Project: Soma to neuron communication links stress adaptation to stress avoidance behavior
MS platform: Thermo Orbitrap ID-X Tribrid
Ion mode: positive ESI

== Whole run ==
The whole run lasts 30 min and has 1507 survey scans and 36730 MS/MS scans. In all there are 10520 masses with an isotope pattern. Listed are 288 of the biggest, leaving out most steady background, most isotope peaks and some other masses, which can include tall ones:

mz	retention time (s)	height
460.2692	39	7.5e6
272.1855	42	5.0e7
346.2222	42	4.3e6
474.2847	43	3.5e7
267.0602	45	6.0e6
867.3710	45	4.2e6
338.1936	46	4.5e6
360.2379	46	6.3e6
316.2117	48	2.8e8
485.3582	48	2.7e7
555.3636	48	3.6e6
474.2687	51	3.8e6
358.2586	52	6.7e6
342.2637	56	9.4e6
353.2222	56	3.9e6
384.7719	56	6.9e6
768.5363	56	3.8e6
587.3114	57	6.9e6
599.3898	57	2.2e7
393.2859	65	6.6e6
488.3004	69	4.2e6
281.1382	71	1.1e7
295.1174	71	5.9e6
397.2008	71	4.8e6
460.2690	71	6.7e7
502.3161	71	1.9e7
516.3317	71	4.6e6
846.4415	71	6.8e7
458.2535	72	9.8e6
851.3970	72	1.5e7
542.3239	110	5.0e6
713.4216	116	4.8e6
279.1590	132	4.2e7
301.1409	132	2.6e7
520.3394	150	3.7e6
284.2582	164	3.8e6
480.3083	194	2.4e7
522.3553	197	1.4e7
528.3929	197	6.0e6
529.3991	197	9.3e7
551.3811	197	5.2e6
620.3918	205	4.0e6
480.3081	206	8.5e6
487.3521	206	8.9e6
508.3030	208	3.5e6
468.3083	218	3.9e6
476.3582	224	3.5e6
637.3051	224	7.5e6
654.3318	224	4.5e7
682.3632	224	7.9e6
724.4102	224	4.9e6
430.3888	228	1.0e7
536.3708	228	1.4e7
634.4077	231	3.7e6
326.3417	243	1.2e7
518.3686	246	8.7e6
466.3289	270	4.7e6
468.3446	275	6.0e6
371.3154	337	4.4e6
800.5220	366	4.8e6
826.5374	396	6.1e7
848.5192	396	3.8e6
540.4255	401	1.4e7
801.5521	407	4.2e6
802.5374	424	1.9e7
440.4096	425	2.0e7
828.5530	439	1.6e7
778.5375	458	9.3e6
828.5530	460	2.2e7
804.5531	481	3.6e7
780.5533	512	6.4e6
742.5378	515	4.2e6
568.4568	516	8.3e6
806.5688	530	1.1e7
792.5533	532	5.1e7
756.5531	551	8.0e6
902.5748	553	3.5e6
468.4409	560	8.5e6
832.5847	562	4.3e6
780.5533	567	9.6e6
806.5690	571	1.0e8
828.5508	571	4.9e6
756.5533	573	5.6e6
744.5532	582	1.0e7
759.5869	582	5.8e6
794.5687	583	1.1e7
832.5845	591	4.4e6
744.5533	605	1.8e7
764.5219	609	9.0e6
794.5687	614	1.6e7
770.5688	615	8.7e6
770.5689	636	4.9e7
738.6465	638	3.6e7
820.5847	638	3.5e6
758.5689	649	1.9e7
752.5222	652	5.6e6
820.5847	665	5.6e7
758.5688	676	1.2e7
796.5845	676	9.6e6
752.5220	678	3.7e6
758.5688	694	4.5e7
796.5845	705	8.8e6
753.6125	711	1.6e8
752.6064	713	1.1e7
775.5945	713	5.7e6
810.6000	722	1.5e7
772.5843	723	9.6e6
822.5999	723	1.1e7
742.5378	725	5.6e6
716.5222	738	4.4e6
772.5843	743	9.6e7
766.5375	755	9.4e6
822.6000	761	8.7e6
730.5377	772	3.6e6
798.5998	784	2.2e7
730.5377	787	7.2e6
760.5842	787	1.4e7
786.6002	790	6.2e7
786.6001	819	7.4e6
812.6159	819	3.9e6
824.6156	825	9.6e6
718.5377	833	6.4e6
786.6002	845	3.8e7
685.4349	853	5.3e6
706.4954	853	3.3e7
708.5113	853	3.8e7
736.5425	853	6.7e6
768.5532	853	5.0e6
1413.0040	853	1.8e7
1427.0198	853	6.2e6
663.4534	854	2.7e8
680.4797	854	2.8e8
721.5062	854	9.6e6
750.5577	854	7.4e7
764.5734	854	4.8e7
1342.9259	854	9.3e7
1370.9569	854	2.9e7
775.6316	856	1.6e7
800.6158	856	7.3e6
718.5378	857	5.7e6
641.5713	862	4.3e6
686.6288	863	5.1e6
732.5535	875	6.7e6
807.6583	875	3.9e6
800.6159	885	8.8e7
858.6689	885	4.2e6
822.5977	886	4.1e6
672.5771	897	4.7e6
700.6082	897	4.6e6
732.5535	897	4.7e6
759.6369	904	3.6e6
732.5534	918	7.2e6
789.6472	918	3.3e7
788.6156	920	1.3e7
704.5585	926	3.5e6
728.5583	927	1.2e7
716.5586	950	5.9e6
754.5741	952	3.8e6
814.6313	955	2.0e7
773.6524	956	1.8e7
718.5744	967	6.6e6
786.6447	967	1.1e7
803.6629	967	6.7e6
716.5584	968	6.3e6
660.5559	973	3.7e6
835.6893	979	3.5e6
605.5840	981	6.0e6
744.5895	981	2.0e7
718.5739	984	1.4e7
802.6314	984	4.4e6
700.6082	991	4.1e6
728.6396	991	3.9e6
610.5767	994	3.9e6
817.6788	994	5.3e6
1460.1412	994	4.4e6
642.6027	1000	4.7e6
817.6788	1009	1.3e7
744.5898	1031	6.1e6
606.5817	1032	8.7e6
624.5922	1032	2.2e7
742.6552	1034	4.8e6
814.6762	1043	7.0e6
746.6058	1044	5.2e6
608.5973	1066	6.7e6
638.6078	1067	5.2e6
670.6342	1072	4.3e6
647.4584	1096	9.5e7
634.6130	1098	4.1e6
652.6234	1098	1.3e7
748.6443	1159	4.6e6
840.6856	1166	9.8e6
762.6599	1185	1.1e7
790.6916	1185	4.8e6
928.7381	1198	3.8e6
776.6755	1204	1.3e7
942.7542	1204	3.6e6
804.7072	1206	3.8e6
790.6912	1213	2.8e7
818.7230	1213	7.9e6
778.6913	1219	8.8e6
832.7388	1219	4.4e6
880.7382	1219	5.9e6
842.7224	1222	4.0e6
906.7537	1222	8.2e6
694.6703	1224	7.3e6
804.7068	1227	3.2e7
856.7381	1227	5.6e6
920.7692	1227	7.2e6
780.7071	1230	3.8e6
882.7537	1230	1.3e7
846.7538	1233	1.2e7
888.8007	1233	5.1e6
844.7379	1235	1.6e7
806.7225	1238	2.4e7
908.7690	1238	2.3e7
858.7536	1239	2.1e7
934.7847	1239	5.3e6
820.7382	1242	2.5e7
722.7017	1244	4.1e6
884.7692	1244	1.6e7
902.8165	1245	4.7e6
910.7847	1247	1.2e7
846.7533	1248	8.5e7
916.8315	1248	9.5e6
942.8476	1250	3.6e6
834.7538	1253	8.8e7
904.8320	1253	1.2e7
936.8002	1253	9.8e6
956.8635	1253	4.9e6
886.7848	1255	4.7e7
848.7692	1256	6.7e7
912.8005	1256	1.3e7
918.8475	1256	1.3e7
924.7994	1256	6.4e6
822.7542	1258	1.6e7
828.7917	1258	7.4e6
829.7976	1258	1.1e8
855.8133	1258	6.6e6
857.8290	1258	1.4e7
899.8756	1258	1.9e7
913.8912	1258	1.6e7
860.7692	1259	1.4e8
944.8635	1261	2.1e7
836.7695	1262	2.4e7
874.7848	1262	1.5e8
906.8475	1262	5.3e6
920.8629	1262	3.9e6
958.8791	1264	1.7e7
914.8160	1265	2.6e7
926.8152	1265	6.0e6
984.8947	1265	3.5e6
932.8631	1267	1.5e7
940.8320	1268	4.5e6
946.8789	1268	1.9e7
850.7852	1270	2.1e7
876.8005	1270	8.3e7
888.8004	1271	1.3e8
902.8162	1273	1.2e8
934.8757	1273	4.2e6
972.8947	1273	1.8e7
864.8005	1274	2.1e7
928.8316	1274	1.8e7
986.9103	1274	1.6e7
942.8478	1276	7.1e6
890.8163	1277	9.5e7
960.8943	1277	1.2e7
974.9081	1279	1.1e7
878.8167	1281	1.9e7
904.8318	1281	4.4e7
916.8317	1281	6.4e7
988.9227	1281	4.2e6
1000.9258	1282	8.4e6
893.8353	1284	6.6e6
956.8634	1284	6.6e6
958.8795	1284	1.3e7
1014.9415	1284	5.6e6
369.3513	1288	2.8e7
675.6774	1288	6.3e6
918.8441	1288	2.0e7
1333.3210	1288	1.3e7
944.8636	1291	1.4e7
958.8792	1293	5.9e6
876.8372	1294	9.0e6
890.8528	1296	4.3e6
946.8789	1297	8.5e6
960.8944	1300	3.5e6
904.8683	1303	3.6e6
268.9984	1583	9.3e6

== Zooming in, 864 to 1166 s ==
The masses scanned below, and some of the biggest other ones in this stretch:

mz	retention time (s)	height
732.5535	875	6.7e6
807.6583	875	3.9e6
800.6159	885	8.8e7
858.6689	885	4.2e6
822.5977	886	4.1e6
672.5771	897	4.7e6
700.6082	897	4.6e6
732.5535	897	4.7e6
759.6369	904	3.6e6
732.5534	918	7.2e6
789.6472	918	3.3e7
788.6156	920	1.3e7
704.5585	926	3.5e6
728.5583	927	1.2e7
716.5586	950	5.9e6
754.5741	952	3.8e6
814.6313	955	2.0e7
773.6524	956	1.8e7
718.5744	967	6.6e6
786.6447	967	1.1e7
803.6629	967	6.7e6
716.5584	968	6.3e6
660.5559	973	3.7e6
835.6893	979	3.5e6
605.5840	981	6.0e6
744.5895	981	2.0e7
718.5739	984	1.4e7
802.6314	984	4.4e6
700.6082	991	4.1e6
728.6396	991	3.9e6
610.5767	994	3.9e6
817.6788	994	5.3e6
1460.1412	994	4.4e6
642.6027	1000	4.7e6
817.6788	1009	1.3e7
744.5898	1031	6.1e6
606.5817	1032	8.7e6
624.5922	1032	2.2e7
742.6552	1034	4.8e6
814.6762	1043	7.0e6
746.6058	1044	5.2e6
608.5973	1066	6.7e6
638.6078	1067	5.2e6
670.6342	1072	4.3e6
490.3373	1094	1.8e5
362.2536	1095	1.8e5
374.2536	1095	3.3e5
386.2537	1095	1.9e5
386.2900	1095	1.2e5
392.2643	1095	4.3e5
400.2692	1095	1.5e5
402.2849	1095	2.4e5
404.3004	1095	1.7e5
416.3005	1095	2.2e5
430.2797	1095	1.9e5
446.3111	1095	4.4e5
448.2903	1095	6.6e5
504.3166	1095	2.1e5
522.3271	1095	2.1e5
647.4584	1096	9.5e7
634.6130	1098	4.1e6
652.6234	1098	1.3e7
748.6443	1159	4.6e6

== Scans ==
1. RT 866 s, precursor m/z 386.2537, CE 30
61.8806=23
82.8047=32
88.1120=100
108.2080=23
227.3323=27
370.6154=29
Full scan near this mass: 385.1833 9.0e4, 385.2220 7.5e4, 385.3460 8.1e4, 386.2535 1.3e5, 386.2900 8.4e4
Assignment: Ion formula probably C20H36NO6+. Another ion of the same compound would help confirm this. Some main peaks are unassigned, so the spectrum may be mixed. The spectrum may be mixed.

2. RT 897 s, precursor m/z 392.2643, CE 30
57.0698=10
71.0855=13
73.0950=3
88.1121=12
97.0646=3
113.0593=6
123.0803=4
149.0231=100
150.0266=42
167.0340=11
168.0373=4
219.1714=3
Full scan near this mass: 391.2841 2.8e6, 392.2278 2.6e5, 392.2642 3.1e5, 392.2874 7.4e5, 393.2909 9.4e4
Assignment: Ion formula probably C19H38NO7+. Another ion of the same compound would help confirm this. The spectrum may be mixed.
Fragment ions:
  167.0340 = C8H7O4+
  149.0231 = C8H5O3+
  113.0593 = C6H9O2+
  88.1121 = C5H14N+
  71.0855 = C5H11+
  57.0698 = C4H9+

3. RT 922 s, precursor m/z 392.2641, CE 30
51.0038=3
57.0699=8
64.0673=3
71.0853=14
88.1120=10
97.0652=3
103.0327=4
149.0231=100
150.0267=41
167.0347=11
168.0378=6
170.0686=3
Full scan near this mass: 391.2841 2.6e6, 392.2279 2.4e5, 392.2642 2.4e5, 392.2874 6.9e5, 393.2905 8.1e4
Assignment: Ion formula probably C19H38NO7+. Another ion of the same compound would help confirm this. The spectrum may be mixed.
Fragment ions:
  149.0231 = C8H5O3+
  88.1120 = C5H14N+
  71.0853 = C5H11+
  57.0699 = C4H9+

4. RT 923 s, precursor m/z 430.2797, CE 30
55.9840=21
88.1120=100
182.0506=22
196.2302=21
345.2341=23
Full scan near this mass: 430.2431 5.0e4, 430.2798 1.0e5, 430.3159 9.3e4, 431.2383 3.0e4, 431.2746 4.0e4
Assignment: By mass alone: 88.1120 C5H14N+. The spectrum may be mixed.

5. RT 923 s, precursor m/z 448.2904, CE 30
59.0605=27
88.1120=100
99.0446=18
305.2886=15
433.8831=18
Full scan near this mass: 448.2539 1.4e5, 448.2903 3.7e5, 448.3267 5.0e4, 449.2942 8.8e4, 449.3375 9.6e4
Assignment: By mass alone: 88.1120 C5H14N+, 59.0605 C2H7N2+.

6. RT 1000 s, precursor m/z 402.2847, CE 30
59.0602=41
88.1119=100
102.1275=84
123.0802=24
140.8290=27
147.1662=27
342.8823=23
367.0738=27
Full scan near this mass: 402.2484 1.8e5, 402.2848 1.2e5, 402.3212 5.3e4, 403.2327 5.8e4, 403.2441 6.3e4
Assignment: The ion is C21H40NO6+. A better scan would help confirm this. The spectrum may be mixed.
Fragment ions:
  123.0802 = C8H11O+
  102.1275 = C6H16N+
  88.1119 = C5H14N+

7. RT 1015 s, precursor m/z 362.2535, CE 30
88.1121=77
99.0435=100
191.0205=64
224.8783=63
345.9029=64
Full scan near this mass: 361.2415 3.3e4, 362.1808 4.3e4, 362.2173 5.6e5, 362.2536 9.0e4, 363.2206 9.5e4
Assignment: Ion formula probably C18H36NO6+. A better scan would help confirm this. The spectrum may be mixed.

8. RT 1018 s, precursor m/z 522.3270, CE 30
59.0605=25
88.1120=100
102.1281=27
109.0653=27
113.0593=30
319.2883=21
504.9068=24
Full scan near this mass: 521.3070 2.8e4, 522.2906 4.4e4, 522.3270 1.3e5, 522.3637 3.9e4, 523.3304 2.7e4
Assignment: By mass alone: 113.0593 C6H9O2+, 88.1120 C5H14N+, 59.0605 C2H7N2+.

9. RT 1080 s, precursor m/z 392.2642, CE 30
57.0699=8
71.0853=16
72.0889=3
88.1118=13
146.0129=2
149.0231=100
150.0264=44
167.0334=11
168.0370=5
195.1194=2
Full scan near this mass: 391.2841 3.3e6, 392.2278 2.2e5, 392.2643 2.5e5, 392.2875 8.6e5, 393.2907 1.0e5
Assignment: Ion formula probably C19H38NO7+. Another ion of the same compound would help confirm this. The spectrum may be mixed.
Fragment ions:
  167.0334 = C8H7O4+
  149.0231 = C8H5O3+
  88.1118 = C5H14N+
  71.0853 = C5H11+
  57.0699 = C4H9+

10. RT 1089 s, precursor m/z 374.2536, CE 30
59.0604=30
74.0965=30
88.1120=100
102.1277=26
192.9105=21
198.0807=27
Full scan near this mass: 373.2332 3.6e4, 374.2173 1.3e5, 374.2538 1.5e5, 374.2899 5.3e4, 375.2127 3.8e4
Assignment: By mass alone: 102.1277 C6H16N+, 88.1120 C5H14N+, 74.0965 C4H12N+, 59.0604 C2H7N2+. The spectrum may be mixed.

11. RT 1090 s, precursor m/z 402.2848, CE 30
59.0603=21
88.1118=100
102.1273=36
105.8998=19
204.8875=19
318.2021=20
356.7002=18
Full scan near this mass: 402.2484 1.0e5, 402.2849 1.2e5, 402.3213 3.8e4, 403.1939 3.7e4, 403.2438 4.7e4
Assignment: Ion formula probably C21H40NO6+. A better scan would help confirm this. The spectrum may be mixed.
Fragment ions:
  102.1273 = C6H16N+
  88.1118 = C5H14N+

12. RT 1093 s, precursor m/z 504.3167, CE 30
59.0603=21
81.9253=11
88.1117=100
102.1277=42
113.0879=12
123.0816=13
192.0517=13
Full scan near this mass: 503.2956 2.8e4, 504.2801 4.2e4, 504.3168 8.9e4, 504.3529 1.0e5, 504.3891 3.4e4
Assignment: By mass alone: 102.1277 C6H16N+, 88.1117 C5H14N+, 59.0603 C2H7N2+. The spectrum may be mixed.

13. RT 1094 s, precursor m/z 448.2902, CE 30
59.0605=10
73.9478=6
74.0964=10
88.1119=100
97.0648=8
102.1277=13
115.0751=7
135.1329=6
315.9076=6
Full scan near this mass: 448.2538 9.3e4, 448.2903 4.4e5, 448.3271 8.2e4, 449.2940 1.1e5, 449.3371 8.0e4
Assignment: Ranked ion formulas (unconfirmed): C22H42NO8+, score 0.75. Under C22H42NO8+: fragment formulas: 115.0751 C6H11O2+, 97.0648 C6H9O+.

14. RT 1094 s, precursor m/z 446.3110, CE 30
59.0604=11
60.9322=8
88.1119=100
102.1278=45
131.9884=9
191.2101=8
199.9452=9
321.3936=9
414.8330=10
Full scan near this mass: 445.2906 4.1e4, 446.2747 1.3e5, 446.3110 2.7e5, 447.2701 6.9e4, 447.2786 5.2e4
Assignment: Ranked ion formulas (unconfirmed): C23H44NO7+, score 0.43. By mass alone: 102.1278 C6H16N+, 88.1119 C5H14N+, 59.0604 C2H7N2+.

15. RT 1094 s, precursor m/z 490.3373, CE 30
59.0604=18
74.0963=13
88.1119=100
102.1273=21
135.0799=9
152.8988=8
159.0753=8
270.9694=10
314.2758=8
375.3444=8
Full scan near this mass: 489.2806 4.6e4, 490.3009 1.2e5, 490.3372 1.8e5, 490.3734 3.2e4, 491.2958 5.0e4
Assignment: By mass alone: 135.0799 C9H11O+, 102.1273 C6H16N+, 88.1119 C5H14N+, 74.0963 C4H12N+, 59.0604 C2H7N2+. The spectrum may be mixed.

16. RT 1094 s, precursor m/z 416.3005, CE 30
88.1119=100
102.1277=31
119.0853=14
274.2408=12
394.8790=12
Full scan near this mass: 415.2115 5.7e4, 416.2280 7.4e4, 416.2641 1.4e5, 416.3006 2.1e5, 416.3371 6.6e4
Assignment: Ion formula probably C22H42NO6+. A better scan would help confirm this. The spectrum may be mixed.
Fragment ions:
  119.0853 = C9H11+
  102.1277 = C6H16N+
  88.1119 = C5H14N+

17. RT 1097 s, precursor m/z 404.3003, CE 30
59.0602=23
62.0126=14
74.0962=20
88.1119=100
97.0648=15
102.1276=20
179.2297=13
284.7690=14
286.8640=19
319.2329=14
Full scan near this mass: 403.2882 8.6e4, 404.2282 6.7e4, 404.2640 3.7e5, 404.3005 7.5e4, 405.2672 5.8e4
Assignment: Ranked ion formulas (unconfirmed): C21H42NO6+, score 0.36. By mass alone: 102.1276 C6H16N+, 97.0648 C6H9O+, 88.1119 C5H14N+, 74.0962 C4H12N+, 59.0602 C2H7N2+. The spectrum may be mixed.

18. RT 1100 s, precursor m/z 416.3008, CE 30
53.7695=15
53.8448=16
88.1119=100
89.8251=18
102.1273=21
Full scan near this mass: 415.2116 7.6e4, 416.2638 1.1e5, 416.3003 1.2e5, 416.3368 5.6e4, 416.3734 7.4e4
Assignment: Ion formula probably C22H42NO6+. A better scan would help confirm this. The spectrum may be mixed.
Fragment ions:
  102.1273 = C6H16N+
  88.1119 = C5H14N+

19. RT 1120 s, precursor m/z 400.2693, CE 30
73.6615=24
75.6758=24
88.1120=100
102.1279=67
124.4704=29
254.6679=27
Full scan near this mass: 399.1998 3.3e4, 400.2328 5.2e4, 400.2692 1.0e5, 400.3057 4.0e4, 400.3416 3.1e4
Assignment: Ion formula probably C21H38NO6+. Another ion of the same compound would help confirm this. The spectrum may be mixed.
Fragment ions:
  102.1279 = C6H16N+
  88.1120 = C5H14N+

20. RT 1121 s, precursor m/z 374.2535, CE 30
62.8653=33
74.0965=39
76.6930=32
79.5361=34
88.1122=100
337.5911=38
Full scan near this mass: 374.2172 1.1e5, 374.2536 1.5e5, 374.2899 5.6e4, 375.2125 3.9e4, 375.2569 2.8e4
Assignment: Ion formula probably C19H36NO6+. The spectrum may be mixed.
Fragment ions:
  88.1122 = C5H14N+
  74.0965 = C4H12N+

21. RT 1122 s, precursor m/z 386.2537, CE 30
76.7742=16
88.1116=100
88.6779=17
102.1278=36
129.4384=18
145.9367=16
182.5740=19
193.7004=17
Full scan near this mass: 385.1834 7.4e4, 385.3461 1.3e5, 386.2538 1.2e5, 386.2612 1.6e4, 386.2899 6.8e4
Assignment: Ion formula probably C20H36NO6+. The spectrum may be mixed.
Fragment ions:
  102.1278 = C6H16N+
  88.1116 = C5H14N+

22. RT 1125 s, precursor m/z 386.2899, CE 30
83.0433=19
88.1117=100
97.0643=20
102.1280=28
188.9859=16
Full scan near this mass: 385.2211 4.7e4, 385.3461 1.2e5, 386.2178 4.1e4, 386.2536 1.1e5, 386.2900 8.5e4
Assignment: Ion formula probably C21H40NO5+. The spectrum may be mixed.
Fragment ions:
  102.1280 = C6H16N+
  97.0643 = C6H9O+
  88.1117 = C5H14N+

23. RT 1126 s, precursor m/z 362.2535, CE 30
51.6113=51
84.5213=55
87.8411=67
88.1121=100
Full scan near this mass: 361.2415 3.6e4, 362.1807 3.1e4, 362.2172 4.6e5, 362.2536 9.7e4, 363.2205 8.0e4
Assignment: Ion formula probably C18H36NO6+. Another ion of the same compound would help confirm this. Some main peaks are unassigned, so the spectrum may be mixed. The spectrum may be mixed.

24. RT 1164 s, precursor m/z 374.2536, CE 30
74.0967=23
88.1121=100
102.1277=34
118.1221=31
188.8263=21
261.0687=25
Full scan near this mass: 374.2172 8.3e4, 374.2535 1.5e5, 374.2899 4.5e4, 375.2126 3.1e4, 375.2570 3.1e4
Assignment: Ion formula probably C19H36NO6+.
Fragment ions:
  118.1221 = C6H16NO+
  102.1277 = C6H16N+
  88.1121 = C5H14N+
  74.0967 = C4H12N+

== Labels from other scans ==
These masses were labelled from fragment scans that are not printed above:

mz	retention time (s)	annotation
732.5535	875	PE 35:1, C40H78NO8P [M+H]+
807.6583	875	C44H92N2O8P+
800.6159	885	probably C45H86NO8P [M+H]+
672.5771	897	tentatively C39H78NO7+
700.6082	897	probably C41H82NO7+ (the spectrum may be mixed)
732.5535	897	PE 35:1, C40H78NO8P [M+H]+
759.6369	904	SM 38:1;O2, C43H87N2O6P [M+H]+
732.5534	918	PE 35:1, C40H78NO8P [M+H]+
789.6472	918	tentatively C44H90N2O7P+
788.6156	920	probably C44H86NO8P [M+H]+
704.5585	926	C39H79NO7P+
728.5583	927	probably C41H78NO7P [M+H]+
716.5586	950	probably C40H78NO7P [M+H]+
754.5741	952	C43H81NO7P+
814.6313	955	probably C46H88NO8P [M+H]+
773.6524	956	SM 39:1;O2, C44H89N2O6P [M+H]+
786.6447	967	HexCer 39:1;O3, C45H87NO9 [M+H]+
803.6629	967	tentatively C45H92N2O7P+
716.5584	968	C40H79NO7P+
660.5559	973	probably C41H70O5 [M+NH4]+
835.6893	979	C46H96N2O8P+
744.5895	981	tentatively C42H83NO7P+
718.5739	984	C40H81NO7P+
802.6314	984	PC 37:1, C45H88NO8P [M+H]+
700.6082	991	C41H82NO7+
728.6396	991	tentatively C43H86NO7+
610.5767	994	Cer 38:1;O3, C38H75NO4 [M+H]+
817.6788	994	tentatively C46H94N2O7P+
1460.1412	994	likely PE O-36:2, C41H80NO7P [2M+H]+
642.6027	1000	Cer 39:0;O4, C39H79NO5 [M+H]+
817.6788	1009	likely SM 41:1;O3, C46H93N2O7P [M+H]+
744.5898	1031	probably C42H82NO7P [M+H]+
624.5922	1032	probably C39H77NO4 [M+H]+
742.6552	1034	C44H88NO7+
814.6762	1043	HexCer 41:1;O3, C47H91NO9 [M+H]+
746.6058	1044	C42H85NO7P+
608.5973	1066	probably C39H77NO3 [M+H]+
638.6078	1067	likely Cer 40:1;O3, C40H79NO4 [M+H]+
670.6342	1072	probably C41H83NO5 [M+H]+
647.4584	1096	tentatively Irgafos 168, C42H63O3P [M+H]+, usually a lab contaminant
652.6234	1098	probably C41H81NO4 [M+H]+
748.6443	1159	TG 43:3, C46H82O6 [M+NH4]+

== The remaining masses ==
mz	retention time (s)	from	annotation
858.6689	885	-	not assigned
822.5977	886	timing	probably [M+Na]+ of the molecule that gives 800.6159 (C45H86NO8P)
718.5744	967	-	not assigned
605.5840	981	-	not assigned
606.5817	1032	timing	probably [M+H-H2O]+ of the molecule that gives 624.5922 (C39H77NO4)
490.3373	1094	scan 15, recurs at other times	not assigned (perhaps background, or a peak's tail)
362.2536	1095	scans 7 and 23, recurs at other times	tentatively C18H36NO6+ (the spectrum may be mixed) (perhaps background, or a peak's tail)
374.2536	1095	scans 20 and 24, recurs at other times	tentatively C19H36NO6+ (the spectrum may be mixed) (perhaps background, or a peak's tail)
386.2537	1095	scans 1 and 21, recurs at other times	tentatively C20H36NO6+ (the spectrum may be mixed) (perhaps background, or a peak's tail)
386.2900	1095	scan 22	tentatively C21H40NO5+ (the spectrum may be mixed)
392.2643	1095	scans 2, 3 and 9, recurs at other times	tentatively C19H38NO7+ (the spectrum may be mixed) (perhaps background, or a peak's tail)
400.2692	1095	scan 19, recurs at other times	tentatively C21H38NO6+ (the spectrum may be mixed) (perhaps background, or a peak's tail)
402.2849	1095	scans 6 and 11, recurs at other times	probably C21H40NO6+ (the spectrum may be mixed) (perhaps background, or a peak's tail)
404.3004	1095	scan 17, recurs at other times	not assigned (perhaps background, or a peak's tail)
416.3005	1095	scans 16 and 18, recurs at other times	tentatively C22H42NO6+ (the spectrum may be mixed) (perhaps background, or a peak's tail)
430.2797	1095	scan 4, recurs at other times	not assigned (perhaps background, or a peak's tail)
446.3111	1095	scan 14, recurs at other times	not assigned (perhaps background, or a peak's tail)
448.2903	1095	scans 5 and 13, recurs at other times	not assigned (perhaps background, or a peak's tail)
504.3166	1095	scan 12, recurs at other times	not assigned (perhaps background, or a peak's tail)
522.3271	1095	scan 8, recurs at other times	not assigned (perhaps background, or a peak's tail)
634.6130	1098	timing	probably [M+H-H2O]+ of the molecule that gives 652.6234 (C41H81NO4)

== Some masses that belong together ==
- At 885 s, 2 masses probably come from one molecule, C45H86NO8P: 800.6159 [M+H]+ and 822.5977 [M+Na]+.
- At 1032 s, 2 masses probably come from one molecule, C39H77NO4: 624.5922 [M+H]+ and 606.5817 [M+H-H2O]+.
- At 1098 s, 2 masses probably come from one molecule, C41H81NO4: 652.6234 [M+H]+ and 634.6130 [M+H-H2O]+.